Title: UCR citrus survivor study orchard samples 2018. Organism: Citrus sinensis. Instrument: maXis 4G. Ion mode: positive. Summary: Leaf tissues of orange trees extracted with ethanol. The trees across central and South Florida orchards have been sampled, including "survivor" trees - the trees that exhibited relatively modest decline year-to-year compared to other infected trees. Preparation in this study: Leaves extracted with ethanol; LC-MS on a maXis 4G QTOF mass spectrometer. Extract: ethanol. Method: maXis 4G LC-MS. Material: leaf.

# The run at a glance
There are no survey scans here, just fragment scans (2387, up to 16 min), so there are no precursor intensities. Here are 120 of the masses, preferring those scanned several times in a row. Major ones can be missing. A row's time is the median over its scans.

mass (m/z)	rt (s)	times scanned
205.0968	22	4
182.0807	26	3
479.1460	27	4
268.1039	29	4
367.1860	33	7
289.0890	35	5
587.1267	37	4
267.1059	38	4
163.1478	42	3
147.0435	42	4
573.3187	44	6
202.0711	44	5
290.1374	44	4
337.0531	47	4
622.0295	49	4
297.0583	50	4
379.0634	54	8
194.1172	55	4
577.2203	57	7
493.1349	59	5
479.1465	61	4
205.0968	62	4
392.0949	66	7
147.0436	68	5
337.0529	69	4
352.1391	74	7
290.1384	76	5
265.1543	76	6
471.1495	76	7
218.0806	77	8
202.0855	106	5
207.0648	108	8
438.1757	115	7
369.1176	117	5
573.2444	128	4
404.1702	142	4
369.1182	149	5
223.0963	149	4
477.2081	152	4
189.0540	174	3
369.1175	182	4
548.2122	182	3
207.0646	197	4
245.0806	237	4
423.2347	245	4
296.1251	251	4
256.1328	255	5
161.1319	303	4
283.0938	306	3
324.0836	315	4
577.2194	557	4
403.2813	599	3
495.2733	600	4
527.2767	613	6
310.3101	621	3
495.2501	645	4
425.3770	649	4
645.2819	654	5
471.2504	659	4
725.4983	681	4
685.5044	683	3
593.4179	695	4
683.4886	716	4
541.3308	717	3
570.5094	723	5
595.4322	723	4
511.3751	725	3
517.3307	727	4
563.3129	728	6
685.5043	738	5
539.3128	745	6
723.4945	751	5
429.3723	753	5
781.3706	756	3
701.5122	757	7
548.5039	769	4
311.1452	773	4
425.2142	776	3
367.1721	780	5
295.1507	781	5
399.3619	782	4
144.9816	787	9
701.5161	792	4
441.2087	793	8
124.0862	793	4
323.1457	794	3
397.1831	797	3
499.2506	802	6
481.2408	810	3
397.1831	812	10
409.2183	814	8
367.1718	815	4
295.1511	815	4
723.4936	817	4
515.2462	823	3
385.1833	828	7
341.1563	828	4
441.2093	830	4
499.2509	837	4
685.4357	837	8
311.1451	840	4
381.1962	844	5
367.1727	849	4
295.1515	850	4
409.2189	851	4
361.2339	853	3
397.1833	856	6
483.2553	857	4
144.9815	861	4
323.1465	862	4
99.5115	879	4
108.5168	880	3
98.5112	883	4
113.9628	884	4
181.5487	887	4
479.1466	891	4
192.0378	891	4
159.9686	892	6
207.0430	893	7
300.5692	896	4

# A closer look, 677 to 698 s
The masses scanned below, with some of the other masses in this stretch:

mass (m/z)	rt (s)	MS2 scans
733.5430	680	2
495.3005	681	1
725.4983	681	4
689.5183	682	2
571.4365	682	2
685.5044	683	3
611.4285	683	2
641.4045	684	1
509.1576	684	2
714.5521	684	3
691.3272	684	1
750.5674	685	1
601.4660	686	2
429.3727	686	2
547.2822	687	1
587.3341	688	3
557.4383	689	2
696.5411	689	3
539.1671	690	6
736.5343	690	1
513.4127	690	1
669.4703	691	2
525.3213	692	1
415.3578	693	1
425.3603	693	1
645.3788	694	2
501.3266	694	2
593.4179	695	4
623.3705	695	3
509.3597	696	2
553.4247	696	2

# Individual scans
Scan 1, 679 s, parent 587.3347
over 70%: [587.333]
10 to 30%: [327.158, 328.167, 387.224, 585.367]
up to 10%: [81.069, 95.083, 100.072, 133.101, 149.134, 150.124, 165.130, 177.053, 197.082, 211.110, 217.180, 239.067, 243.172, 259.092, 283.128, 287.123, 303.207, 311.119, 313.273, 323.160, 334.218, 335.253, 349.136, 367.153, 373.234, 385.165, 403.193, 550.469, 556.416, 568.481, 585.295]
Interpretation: Fragments with one fitting formula: 81.069 C6H9+.

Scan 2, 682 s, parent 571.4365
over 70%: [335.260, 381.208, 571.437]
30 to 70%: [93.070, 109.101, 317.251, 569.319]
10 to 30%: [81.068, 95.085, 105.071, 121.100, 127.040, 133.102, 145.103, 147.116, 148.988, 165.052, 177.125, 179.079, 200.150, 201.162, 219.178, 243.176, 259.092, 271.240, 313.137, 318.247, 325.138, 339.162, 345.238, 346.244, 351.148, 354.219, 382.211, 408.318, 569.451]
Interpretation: Fragments with one fitting formula: 147.116 C11H15+, 121.100 C9H13+, 95.085 C7H11+, 93.070 C7H9+.

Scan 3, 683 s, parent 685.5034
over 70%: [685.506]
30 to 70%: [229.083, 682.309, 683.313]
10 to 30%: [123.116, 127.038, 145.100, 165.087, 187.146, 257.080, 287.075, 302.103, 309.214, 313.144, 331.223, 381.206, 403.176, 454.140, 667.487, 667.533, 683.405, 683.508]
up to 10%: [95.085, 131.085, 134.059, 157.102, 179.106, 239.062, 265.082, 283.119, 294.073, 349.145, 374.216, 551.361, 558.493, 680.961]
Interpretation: Fragments with one fitting formula: 131.085 C10H11+, 127.038 C6H7O3+, 123.116 C9H15+, 95.085 C7H11+.

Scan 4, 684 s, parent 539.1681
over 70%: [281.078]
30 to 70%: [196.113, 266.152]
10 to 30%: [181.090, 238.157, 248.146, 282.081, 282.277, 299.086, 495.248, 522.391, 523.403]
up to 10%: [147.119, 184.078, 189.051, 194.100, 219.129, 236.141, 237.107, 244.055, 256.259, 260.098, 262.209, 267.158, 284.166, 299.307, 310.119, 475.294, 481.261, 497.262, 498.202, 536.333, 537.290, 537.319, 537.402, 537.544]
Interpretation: Composition C30H28NaO8+; not identified further. A better scan would help confirm this.

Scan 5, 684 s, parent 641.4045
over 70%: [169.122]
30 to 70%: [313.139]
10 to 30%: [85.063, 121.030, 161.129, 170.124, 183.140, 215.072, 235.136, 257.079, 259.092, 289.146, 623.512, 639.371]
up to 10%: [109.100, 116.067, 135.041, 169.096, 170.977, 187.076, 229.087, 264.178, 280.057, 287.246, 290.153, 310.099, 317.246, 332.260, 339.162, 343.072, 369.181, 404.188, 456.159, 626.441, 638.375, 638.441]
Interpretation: Fragments with one fitting formula: 169.122 C10H17O2+, 169.096 C8H13N2O2+.

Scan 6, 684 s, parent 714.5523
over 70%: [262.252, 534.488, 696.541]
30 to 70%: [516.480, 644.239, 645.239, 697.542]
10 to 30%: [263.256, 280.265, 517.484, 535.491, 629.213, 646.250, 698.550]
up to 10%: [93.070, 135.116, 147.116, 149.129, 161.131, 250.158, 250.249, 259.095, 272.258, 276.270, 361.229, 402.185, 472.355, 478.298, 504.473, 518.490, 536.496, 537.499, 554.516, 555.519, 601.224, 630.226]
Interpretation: Mass differences fit H2O to 696.541, C6H12O6 to 534.488. Fragments with one fitting formula: 161.131 C12H17+, 135.116 C10H15+.

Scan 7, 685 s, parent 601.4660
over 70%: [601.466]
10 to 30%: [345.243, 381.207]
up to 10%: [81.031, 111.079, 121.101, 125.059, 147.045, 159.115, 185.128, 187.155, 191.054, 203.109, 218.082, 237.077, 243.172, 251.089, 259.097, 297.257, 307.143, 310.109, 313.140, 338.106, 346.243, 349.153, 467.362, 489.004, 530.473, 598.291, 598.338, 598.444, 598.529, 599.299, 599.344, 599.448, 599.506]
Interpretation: Fragments with one fitting formula: 125.059 C7H9O2+, 121.101 C9H13+.

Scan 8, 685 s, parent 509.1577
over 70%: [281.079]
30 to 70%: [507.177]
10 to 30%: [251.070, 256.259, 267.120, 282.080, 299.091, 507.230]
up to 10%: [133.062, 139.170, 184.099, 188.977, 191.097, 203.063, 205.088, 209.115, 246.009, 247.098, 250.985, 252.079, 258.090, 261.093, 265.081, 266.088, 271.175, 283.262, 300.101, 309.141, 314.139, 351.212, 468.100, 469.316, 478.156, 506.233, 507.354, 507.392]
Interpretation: Best ion formula, uncertain: C31H25O7+. Estimated probability 0.57.
Possible structures for C31H24O7 [M+H]+ (probability): CC(C)(c1ccc(Oc2ccc3c(c2)C(=O)OC3=O)cc1)c1ccc(Oc2ccc3c(c2)C(O)OC3)cc1 (0.19); Cc1cc(Oc2ccc(C(C)(C)c3ccc(Oc4ccc5c(c4)C(=O)OC5=O)cc3)cc2)ccc1C(=O)O (0.04); something else (0.77)
Annotated peaks: 251.070 = C16H11O3+; 281.079 = C17H13O4+

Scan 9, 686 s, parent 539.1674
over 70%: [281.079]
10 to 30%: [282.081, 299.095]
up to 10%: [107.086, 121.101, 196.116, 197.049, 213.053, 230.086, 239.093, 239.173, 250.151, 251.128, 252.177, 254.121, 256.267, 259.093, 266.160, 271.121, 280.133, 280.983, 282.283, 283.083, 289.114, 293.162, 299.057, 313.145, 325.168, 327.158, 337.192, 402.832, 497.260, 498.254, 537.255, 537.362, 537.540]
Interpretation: Best ion formula, uncertain: C30H28NaO8+. Estimated probability 0.59.
Annotated peaks: 121.101 = C9H13+; 281.079 = C17H13O4+

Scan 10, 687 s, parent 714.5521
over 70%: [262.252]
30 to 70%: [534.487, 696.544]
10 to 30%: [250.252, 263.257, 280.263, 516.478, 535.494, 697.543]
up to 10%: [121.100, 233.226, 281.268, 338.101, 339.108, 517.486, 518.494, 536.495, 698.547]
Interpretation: A weak lead: HexCer 34:2;O3, C40H75NO9, [M+H]+. Estimated probability 0.52.
Annotated peaks: 250.252 = C17H32N+; 262.252 = C18H32N+; 534.487 = C34H64NO3+ loss of C6H12O6; 697.543 = C40H75NO8+•

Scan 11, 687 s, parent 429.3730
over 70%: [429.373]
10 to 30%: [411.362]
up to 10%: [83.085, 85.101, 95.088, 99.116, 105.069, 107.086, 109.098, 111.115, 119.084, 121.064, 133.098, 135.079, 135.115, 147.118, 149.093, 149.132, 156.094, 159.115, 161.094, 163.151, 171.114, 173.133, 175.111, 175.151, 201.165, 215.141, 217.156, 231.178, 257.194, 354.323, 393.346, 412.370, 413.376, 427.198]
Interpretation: Mass differences fit H2O to 411.362. Fragments with one fitting formula: 159.115 C12H15+, 121.064 C8H9O+, 105.069 C8H9+, 99.116 C7H15+, 83.085 C6H11+.

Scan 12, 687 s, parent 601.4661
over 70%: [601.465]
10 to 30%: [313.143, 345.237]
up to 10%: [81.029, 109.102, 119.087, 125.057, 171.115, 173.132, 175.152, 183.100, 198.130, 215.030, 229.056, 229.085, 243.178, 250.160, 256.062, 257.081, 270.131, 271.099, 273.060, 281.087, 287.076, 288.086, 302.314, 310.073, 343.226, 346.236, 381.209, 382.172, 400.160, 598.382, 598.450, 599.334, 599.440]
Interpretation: Fragments with one fitting formula: 173.132 C13H17+.

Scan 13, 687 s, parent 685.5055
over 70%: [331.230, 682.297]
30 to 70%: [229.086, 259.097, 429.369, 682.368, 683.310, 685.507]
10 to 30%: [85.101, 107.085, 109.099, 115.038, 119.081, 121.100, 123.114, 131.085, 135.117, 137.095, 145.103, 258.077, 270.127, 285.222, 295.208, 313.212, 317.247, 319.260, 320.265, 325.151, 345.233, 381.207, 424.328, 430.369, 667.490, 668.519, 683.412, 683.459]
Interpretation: Fragments with one fitting formula: 137.095 C9H13O+, 135.117 C10H15+, 131.085 C10H11+, 121.100 C9H13+, 119.081 C4H11N2O2+, 107.085 C8H11+.

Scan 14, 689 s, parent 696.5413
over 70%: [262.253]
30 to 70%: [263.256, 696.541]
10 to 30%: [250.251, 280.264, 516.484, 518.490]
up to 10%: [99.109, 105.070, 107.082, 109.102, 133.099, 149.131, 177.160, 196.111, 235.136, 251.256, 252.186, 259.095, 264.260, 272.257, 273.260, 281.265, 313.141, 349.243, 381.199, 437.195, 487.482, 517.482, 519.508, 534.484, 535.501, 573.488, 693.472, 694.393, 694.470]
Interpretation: Elutes with scan 10, and together they fit one molecule, C40H75NO9, as [M+H]+ there and [M+H-H2O]+ here. That would make the ion C40H74NO8+.

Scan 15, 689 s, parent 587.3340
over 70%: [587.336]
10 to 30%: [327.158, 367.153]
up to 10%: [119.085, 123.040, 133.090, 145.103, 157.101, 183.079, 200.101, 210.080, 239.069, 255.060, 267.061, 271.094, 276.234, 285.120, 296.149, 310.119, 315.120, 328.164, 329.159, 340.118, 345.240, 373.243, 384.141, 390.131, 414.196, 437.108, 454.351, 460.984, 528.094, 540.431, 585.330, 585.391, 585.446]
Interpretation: Fragments with one fitting formula: 119.085 C9H11+.

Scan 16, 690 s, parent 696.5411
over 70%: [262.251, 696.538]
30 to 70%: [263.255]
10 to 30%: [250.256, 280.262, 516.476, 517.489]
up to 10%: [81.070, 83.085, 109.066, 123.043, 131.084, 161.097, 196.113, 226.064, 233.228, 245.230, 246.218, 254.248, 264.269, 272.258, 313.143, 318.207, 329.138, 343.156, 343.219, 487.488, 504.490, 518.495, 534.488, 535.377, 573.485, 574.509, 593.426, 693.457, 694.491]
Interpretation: Appears at about the same time as scan 10, and the two masses fit one molecule, C40H75NO9, as [M+H]+ there and [M+H-H2O]+ here. That would make the ion C40H74NO8+.
Annotated peaks: 81.070 = C6H9+; 83.085 = C6H11+; 262.251 = C18H32N+; 280.262 = C18H34NO+; 516.476 = C34H62NO2+ loss of C6H12O6; 573.485 = C37H65O4+ loss of C3H9NO4; 696.538 = precursor

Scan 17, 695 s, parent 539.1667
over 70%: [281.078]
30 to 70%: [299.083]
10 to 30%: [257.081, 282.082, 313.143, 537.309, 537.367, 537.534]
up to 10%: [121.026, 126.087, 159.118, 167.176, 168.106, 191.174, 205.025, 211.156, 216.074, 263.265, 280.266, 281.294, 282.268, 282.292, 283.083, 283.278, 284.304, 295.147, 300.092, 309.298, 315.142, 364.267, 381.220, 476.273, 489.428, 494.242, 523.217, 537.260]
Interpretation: Composition C30H28NaO8+; not identified further.

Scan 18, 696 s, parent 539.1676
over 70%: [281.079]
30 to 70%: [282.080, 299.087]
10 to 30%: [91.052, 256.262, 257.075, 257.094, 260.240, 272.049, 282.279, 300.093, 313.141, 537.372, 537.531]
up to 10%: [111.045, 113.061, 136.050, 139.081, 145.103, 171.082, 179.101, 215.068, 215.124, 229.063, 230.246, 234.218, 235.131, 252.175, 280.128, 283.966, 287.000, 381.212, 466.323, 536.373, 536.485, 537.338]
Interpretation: Composition C30H28NaO8+; not identified further. A better scan would help confirm this. Estimated probability 0.91.
Annotated peaks: 215.068 = C13H11O3+; 229.063 = C17H9O+; 235.131 = C14H19O3+; 281.079 = C17H13O4+; 299.087 = C15H16NaO5+; 313.141 = C19H21O4+

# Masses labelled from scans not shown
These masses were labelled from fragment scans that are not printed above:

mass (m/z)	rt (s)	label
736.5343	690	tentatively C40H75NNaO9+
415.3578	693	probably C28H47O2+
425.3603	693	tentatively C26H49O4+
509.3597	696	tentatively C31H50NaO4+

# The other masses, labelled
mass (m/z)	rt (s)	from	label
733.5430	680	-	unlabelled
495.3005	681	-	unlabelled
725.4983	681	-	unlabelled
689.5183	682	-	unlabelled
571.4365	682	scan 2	unlabelled
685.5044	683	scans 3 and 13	unlabelled
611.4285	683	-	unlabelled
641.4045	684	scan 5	unlabelled
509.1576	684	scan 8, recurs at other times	tentatively C31H25O7+ (perhaps background, or a peak's tail)
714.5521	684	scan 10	tentatively HexCer 34:2;O3, C40H75NO9 [M+H]+
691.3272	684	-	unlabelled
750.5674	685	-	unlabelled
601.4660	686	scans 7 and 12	unlabelled
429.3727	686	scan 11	unlabelled
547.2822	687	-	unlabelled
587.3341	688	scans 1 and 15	unlabelled
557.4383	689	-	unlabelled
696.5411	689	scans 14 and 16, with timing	probably [M+H-H2O]+ of the molecule that gives 714.5521 (tentatively HexCer 34:2;O3)
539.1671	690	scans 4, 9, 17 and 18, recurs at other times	probably C30H28NaO8+ (perhaps background, or a peak's tail)
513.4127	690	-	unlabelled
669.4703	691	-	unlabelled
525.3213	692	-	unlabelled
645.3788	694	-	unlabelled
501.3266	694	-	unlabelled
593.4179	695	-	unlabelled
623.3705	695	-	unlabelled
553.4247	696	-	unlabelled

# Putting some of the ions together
- At 684 s, 2 masses probably come from one molecule, tentatively HexCer 34:2;O3 (C40H75NO9): 714.5521 [M+H]+ and 696.5411 [M+H-H2O]+.